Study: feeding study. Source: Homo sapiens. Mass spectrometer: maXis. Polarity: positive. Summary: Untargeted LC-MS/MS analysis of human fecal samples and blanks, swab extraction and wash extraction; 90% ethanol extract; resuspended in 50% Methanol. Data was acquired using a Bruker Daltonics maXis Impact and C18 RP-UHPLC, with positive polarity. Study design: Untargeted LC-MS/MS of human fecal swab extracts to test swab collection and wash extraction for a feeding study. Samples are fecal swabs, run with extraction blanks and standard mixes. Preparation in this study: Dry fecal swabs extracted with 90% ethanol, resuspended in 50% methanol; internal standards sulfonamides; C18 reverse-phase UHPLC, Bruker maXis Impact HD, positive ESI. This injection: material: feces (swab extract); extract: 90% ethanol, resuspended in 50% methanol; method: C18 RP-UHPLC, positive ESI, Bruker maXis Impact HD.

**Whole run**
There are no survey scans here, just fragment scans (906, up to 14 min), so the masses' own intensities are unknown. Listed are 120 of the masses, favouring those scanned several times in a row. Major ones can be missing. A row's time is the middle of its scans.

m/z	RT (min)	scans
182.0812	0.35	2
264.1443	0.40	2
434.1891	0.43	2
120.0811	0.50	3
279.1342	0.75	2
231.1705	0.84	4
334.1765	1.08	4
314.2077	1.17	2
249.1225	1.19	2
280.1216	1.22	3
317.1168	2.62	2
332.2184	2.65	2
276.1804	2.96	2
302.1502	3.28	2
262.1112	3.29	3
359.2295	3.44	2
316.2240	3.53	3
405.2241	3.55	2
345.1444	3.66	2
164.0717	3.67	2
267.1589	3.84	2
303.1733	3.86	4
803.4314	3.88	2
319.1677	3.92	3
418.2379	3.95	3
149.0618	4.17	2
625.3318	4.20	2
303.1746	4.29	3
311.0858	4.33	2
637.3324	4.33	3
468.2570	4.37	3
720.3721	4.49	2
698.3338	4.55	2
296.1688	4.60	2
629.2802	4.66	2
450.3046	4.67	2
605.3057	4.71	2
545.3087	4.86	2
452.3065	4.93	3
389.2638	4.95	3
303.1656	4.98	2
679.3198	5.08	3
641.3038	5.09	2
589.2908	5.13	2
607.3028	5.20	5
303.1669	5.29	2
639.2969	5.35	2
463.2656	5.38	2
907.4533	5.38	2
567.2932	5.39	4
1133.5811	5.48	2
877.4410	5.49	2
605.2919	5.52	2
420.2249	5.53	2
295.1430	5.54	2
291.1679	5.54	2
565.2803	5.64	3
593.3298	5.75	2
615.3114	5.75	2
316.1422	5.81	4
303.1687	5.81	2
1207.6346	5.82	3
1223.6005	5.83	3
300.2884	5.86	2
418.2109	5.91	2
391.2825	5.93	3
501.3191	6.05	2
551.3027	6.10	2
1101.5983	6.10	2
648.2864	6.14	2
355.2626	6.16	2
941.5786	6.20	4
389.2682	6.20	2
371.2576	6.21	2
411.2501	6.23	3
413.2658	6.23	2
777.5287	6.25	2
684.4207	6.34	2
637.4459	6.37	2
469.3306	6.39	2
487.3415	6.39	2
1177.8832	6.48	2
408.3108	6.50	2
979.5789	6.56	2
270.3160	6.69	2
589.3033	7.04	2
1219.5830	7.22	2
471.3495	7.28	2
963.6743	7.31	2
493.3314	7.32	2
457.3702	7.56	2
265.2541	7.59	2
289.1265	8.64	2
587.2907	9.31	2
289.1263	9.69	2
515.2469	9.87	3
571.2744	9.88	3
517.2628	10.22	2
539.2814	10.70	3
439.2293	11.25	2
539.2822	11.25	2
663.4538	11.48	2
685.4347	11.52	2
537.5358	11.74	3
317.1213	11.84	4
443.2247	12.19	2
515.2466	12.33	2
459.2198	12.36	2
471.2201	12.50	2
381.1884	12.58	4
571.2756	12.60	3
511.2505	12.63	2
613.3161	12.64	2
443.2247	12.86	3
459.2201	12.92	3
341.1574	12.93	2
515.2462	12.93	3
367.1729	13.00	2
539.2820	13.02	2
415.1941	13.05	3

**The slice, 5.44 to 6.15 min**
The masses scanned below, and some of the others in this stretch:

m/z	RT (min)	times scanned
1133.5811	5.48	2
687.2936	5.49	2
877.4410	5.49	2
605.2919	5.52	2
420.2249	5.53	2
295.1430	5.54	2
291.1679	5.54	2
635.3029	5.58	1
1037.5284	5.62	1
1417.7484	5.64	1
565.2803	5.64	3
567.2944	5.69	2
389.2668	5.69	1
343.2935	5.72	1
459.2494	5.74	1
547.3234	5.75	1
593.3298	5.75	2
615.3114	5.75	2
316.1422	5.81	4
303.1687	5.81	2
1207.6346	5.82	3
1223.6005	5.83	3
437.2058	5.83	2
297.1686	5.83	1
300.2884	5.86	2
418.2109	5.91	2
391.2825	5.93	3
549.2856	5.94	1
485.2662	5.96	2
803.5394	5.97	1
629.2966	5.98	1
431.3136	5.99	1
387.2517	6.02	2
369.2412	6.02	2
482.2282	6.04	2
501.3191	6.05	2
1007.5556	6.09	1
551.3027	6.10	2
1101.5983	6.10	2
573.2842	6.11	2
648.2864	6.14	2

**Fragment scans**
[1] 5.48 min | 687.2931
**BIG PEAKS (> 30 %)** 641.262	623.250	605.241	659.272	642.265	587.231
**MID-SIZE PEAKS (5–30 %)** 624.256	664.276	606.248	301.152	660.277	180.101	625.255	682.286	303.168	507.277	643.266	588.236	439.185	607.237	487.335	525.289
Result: No confident formula. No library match.

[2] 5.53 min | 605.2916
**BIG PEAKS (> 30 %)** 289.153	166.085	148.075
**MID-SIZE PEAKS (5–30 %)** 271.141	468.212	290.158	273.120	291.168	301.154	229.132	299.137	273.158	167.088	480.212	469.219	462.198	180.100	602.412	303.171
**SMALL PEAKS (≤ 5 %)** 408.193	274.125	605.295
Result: Likely formula C33H40N4O7 ([M+H]+, ion C33H41N4O7+). Confidence 0.71. Class: Tetrapyrroles and derivatives.
Peak formulas, by exact mass: 273.120 = C10H17N4O5+ | 303.171 = C17H23N2O3+ | 462.198 = C26H28N3O5+ | 468.212 = C25H30N3O6+ | 605.295 = C33H41N4O7+ precursor

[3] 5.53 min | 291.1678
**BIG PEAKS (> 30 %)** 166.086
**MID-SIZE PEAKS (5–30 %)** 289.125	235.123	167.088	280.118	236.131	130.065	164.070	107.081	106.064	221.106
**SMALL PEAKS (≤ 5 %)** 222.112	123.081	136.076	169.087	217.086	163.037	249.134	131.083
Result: Best ion formula, uncertain: C16H23N2O3+. Confidence 0.59.
Peak formulas, by exact mass: 106.064 = C7H8N+ | 107.081 = C3H11N2O2+ | 130.065 = C9H8N+ | 164.070 = C9H10NO2+ | 166.086 = C9H12NO2+ | 221.106 = C15H13N2+ | 222.112 = C12H16NO3+ (loss of C4H7N)

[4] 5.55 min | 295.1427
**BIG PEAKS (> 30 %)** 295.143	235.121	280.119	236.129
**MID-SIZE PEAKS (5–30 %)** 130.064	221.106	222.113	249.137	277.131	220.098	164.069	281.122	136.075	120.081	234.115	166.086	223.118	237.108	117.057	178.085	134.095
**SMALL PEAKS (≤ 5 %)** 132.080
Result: Composition C18H19N2O2+; not identified further. Confidence 0.99. Class: Indoles and derivatives.
Peak formulas, by exact mass: 120.081 = C8H10N+ | 130.064 = C9H8N+ | 132.080 = C9H10N+ | 136.075 = C8H10NO+ | 166.086 = C9H12NO2+ | 178.085 = C10H12NO2+ | 221.106 = C15H13N2+ (loss of C3H6O2) | 235.121 = C16H15N2+ (loss of C2H4O2) | 249.137 = C17H17N2+ (loss of CH2O2) | 277.131 = C18H17N2O+ (loss of H2O) | 295.143 = C18H19N2O2+ precursor

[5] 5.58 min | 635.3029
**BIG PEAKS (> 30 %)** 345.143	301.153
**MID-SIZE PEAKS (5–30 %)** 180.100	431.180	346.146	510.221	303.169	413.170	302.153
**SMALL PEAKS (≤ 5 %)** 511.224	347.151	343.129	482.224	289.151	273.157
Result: Likely formula C34H42N4O8 ([M+H]+, ion C34H43N4O8+). Confidence 0.83. Class: Tetrapyrroles and derivatives.
Peak formulas, by exact mass: 431.180 = C22H27N2O7+ | 510.221 = C27H32N3O7+

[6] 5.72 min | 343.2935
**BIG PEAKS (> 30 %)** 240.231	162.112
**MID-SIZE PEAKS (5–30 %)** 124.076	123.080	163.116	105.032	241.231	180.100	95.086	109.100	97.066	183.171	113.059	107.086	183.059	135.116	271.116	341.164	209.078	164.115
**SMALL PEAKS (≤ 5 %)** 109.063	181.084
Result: Best ion formula, uncertain: C19H39N2O3+. Confidence 0.58.
Peak formulas, by exact mass: 95.086 = C7H11+ | 97.066 = C6H9O+ | 105.032 = C7H5O+ | 107.086 = C8H11+ | 109.063 = C2H9N2O3+ | 109.100 = C8H13+ | 113.059 = C6H9O2+ | 124.076 = C7H10NO+ | 135.116 = C10H15+ | 162.112 = C7H16NO3+ | 180.100 = C10H14NO2+ | 181.084 = C10H13O3+ | 240.231 = C15H30NO+

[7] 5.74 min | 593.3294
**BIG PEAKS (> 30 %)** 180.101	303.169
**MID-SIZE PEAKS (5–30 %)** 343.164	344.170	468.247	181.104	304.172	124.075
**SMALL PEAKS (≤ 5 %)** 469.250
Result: Tentatively Urobilinogen, CCC1=C(C)C(Cc2[nH]c(Cc3[nH]c(CC4NC(=O)C(C)=C4CC)c(C)c3CCC(=O)O)c(CCC(=O)O)c2C)NC1=O (C33H44N4O6, [M+H]+). Confidence 0.65. Class: Tetrapyrroles and derivatives.
Structure candidates for C33H44N4O6 [M+H]+, most likely first: Urobilinogen, CCC1=C(C)C(Cc2[nH]c(Cc3[nH]c(CC4NC(=O)C(C)=C4CC)c(C)c3CCC(=O)O)c(CCC(=O)O)c2C)NC1=O 65% | CCC1=C(C)C(Cc2[nH]c(Cc3[nH]c(CC4NC(=O)C(CC)=C4C)c(C)c3CCC(=O)O)c(CCC(=O)O)c2C)NC1=O 6% | other 29%
Peak formulas, by exact mass: 124.075 = C7H10NO+ | 180.101 = C10H14NO2+ | 468.247 = C26H34N3O5+

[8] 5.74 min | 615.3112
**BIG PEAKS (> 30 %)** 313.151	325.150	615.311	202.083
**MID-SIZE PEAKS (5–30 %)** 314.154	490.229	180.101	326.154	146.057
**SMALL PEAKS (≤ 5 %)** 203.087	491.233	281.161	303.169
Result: Appears at about the same time as scan 7, and together they fit one molecule, C33H44N4O6, as [M+H]+ there and [M+Na]+ here. Tentatively Urobilinogen, CCC1=C(C)C(Cc2[nH]c(Cc3[nH]c(CC4NC(=O)C(C)=C4CC)c(C)c3CCC(=O)O)c(CCC(=O)O)c2C)NC1=O (C33H44N4O6, [M+Na]+). Confidence 0.56. Class: Tetrapyrroles and derivatives.
Structure candidates for C33H44N4O6 [M+Na]+, most likely first: Urobilinogen, CCC1=C(C)C(Cc2[nH]c(Cc3[nH]c(CC4NC(=O)C(C)=C4CC)c(C)c3CCC(=O)O)c(CCC(=O)O)c2C)NC1=O 56% | CCC1=C(C)C(Cc2[nH]c(Cc3[nH]c(CC4NC(=O)C(CC)=C4C)c(C)c3CCC(=O)O)c(CCC(=O)O)c2C)NC1=O 16% | other 28%

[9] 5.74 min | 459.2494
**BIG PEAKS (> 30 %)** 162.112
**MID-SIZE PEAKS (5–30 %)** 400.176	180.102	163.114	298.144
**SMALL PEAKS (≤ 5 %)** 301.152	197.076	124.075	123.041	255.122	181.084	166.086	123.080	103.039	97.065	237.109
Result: Mass differences fit C3H9N to 400.176. Tentative formulas, best first: C25H35N2O6+, score 0.12. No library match.

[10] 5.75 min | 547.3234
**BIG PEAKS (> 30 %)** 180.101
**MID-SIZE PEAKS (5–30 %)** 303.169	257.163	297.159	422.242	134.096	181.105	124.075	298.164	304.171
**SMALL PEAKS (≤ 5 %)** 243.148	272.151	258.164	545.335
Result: Best ion formula, uncertain: C32H43N4O4+. Confidence 0.58.
Peak formulas, by exact mass: 124.075 = C7H10NO+ | 134.096 = C9H12N+ | 180.101 = C10H14NO2+ | 303.169 = C17H23N2O3+ | 422.242 = C25H32N3O3+

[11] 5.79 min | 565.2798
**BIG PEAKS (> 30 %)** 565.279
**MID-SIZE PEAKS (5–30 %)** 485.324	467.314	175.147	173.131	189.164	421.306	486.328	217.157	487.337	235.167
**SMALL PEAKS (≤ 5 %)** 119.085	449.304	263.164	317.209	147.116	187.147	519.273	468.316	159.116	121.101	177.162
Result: Mass differences fit CH2O2 to 519.273, SO3 to 485.324. No confident formula. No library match.

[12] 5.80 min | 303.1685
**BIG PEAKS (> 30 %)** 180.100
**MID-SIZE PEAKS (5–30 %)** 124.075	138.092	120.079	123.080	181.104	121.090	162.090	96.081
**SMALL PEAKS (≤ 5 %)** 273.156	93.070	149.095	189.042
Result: Composition C17H23N2O3+; not identified further. Much of the strong signal is not assigned to this ion.

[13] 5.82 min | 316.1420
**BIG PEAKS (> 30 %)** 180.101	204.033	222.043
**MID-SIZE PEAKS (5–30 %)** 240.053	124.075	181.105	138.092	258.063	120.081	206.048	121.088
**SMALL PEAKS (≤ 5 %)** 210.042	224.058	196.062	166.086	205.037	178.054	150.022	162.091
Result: Reads as calcium adduct ion (CaC13H26NO5+). Confidence 0.51.

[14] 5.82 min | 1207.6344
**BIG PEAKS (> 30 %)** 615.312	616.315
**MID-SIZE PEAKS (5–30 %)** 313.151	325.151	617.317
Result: Elutes with scan 7, and together they fit one molecule, C33H44N4O6, as [M+H]+ there and [2M+Na]+ here. The ion is then C66H88N8NaO12+.

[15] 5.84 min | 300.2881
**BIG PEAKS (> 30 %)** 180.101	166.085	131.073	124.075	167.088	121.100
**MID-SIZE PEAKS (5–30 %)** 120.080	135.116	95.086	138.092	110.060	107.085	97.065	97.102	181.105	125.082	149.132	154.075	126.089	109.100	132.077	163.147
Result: Composition C18H38NO2+; not identified further. This scan alone may not settle the call.

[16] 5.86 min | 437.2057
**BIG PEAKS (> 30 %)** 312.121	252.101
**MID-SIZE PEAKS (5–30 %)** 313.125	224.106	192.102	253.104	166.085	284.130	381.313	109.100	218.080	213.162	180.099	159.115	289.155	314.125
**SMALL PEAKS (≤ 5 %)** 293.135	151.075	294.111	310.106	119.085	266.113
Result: Tentative formulas, best first: C25H29N2O5+, score 0.11. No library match.

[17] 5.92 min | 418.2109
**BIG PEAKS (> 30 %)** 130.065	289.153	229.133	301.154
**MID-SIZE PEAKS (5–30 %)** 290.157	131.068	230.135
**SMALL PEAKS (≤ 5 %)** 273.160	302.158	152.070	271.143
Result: Likely formula C25H27N3O3 ([M+H]+, ion C25H28N3O3+). Confidence 0.89.
Peak formulas, by exact mass: 130.065 = C9H8N+ | 229.133 = C14H17N2O+ | 273.160 = C16H21N2O2+ | 289.153 = C16H21N2O3+ | 301.154 = C17H21N2O3+

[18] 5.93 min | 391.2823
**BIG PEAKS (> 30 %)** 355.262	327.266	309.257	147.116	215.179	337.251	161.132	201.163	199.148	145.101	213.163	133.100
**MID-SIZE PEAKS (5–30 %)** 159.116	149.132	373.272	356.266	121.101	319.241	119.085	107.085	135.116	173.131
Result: [M+H]+, C24H38O4, C(=O)(O)CCC(C)C1CCC2C3CCC4CC(O)CCC4(C)C3CC(=O)C12C, 12-Ketolithocholic acid [level 2]. Belongs to Lipids and lipid-like molecules > Steroids and steroid derivatives.
Peak formulas, by exact mass: 107.085 = C8H11+ | 119.085 = C9H11+ | 121.101 = C9H13+ | 133.100 = C10H13+ | 135.116 = C10H15+ | 145.101 = C11H13+ | 147.116 = C11H15+ | 149.132 = C11H17+ | 159.116 = C12H15+ | 161.132 = C12H17+ | 173.131 = C13H17+ | 199.148 = C15H19+ | 201.163 = C15H21+ | 213.163 = C16H21+ | 215.179 = C16H23+ | 309.257 = C23H33+ | 319.241 = C24H31+ | 327.266 = C23H35O+ (loss of CH2O2 + H2O) | 337.251 = C24H33O+ (loss of 3 H2O) | 355.262 = C24H35O2+ (loss of 2 H2O) | 373.272 = C24H37O3+ (loss of H2O)

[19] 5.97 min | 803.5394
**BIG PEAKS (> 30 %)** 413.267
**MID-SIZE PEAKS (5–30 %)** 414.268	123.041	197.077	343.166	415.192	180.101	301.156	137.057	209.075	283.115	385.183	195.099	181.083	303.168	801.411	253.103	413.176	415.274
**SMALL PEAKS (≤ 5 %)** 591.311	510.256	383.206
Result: Appears at about the same time as scan 18, and the two masses fit one molecule, C24H38O4, as [M+H]+ there and [2M+Na]+ here. That would make the ion C48H76NaO8+.
Peak formulas, by exact mass: 123.041 = C5H8NaO2+ | 137.057 = C6H10NaO2+ | 181.083 = C8H14NaO3+ | 195.099 = C9H16NaO3+ | 197.077 = C8H14NaO4+

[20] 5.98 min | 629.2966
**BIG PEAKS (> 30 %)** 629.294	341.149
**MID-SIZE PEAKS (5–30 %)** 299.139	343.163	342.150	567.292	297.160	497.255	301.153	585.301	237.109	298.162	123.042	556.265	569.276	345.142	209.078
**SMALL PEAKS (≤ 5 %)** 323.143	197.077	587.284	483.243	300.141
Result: Mass differences fit C2H2O to 587.284, C2H4O2 to 569.276, C5H8O4 to 497.255, C6H10O4 to 483.243. Tentative formulas, best first: C35H41N4O7+, score 0.13. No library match.

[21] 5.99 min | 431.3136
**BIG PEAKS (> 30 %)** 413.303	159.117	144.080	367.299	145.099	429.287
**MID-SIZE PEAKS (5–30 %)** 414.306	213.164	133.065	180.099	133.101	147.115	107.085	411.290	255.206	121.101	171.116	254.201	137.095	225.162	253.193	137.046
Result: Composition C27H43O4+; not identified further. Confidence 0.95.
Peak formulas, by exact mass: 107.085 = C8H11+ | 121.101 = C9H13+ | 133.065 = C9H9O+ | 133.101 = C10H13+ | 137.095 = C9H13O+ | 145.099 = C11H13+ | 159.117 = C12H15+ | 171.116 = C13H15+ | 213.164 = C16H21+ | 225.162 = C17H21+ | 253.193 = C19H25+ | 367.299 = C26H39O+ (loss of CH2O2 + H2O) | 413.303 = C27H41O3+ (loss of H2O)

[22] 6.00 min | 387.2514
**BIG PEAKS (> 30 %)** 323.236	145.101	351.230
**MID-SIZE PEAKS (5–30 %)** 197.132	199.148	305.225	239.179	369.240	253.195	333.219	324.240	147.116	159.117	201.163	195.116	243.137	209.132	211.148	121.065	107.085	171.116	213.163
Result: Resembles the [M+H-H2O]+ spectrum of 3-alpha-7-beta-12-keto (CC(CCC(=O)O)C1CCC2C3C(O)CC4CC(O)CCC4(C)C3CC(=O)C12C, m/z 389.2686); the precursor differs by -H2. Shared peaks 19, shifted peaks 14. That gives C24H35O4+. The link is tentative.
Peak formulas, by exact mass: 107.085 = C8H11+ | 145.101 = C11H13+ | 147.116 = C11H15+ | 159.117 = C12H15+ | 171.116 = C13H15+ | 195.116 = C15H15+ | 197.132 = C15H17+ | 199.148 = C15H19+ | 201.163 = C15H21+ | 209.132 = C16H17+ | 211.148 = C16H19+ | 213.163 = C16H21+ | 243.137 = C16H19O2+ | 305.225 = C23H29+ | 323.236 = C23H31O+ (loss of CH2O2 + H2O) | 333.219 = C24H29O+ (loss of 3 H2O) | 351.230 = C24H31O2+ (loss of 2 H2O) | 369.240 = C24H33O3+ (loss of H2O)

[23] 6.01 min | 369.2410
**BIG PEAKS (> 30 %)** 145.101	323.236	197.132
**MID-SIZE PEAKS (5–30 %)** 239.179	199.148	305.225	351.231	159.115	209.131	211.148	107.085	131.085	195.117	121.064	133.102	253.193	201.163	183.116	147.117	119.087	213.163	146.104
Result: Best ion formula, uncertain: C24H33O3+. This scan alone may not settle the call. Confidence 0.77.
Peak formulas, by exact mass: 107.085 = C8H11+ | 119.087 = C9H11+ | 121.064 = C8H9O+ | 131.085 = C10H11+ | 133.102 = C10H13+ | 145.101 = C11H13+ | 147.117 = C11H15+ | 159.115 = C12H15+ | 183.116 = C14H15+ | 195.117 = C15H15+ | 197.132 = C15H17+ | 199.148 = C15H19+ | 201.163 = C15H21+ | 209.131 = C16H17+ | 211.148 = C16H19+ | 213.163 = C16H21+ | 239.179 = C18H23+ | 253.193 = C19H25+ | 305.225 = C23H29+ (loss of CH2O2 + H2O) | 323.236 = C23H31O+ (loss of CH2O2) | 351.231 = C24H31O2+ (loss of H2O)

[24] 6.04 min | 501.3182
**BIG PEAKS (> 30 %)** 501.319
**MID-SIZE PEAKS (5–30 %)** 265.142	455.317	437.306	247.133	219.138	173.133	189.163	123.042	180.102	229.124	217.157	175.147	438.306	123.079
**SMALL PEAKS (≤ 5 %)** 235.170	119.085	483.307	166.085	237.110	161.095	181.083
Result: Likely formula C30H44O6 ([M+H]+, ion C30H45O6+). Confidence 0.92. Class: Prenol lipids. This scan alone may not settle the call.
Peak formulas, by exact mass: 119.085 = C9H11+ | 161.095 = C11H13O+ | 173.133 = C13H17+ | 175.147 = C13H19+ | 189.163 = C14H21+ | 217.157 = C15H21O+ | 219.138 = C14H19O2+ | 229.124 = C15H17O2+ | 235.170 = C15H23O2+ | 237.110 = C13H17O4+ | 247.133 = C15H19O3+ | 265.142 = C15H21O4+ | 437.306 = C29H41O3+ (loss of CH2O2 + H2O) | 455.317 = C29H43O4+ (loss of CH2O2) | 483.307 = C30H43O5+ (loss of H2O) | 501.319 = C30H45O6+ precursor

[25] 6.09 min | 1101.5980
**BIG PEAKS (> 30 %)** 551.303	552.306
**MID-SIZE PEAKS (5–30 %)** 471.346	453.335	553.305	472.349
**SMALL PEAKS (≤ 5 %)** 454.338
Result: Best ion formula, uncertain: C60H93O14S2+. Much of the strong signal is not assigned to this ion.

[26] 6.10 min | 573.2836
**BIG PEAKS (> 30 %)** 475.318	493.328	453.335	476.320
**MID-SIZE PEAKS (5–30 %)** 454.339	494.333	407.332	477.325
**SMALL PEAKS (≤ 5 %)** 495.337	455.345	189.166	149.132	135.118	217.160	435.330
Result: Likely formula C30H46O7S ([M+Na]+, ion C30H46NaO7S+). Confidence 0.89.
Peak formulas, by exact mass: 453.335 = C28H46NaO3+ | 475.318 = C30H44NaO3+ (loss of H2O4S) | 493.328 = C30H46NaO4+ (loss of SO3)

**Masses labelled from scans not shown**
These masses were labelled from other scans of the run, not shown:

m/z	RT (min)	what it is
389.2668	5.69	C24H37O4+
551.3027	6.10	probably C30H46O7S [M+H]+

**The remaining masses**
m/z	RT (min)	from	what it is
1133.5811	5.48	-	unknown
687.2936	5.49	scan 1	unknown
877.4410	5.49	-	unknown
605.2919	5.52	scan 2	probably C33H40N4O7 [M+H]+
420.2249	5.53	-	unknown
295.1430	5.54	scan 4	C18H19N2O2+
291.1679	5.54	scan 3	tentatively C16H23N2O3+
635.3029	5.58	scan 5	probably C34H42N4O8 [M+H]+
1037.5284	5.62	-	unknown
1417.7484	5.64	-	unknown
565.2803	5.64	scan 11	unknown
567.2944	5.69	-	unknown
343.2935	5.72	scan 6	tentatively C19H39N2O3+
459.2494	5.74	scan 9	unknown
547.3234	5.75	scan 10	tentatively C32H43N4O4+
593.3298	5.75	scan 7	tentatively Urobilinogen, C33H44N4O6 [M+H]+
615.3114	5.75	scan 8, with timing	probably [M+Na]+ of the molecule that gives 593.3298 (tentatively Urobilinogen)
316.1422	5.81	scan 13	probably a calcium adduct ion
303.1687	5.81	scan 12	probably C17H23N2O3+ (the spectrum may be mixed)
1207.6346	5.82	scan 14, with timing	probably [2M+Na]+ of the molecule that gives 593.3298 (tentatively Urobilinogen)
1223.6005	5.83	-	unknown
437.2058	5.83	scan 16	unknown
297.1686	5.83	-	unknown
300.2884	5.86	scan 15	probably C18H38NO2+
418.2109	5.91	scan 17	probably C25H27N3O3 [M+H]+
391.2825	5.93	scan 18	putatively 12-Ketolithocholic acid, C24H38O4 [M+H]+
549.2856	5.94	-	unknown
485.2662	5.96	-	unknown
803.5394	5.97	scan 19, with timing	probably [2M+Na]+ of the molecule that gives 391.2825 (putatively 12-Ketolithocholic acid)
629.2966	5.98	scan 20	unknown
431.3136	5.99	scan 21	C27H43O4+
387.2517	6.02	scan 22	C24H35O4+
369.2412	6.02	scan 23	tentatively C24H33O3+
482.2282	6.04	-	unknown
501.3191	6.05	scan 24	probably C30H44O6 [M+H]+
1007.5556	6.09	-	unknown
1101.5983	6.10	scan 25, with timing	probably [2M+H]+ of the molecule that gives 551.3027 (C30H46O7S)
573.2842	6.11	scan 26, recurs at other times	probably C30H46O7S [M+Na]+ (perhaps background, or a peak's tail)
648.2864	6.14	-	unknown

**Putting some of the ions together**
- At 5.75 min, 3 masses probably come from one molecule, tentatively Urobilinogen (C33H44N4O6): 593.3298 [M+H]+, 615.3114 [M+Na]+ and 1207.6346 [2M+Na]+.
- At 5.93 min, 2 masses probably come from one molecule, putatively 12-Ketolithocholic acid (C24H38O4): 391.2825 [M+H]+ and 803.5394 [2M+Na]+.
- At 6.10 min, 2 masses probably come from one molecule, C30H46O7S: 551.3027 [M+H]+ and 1101.5983 [2M+H]+.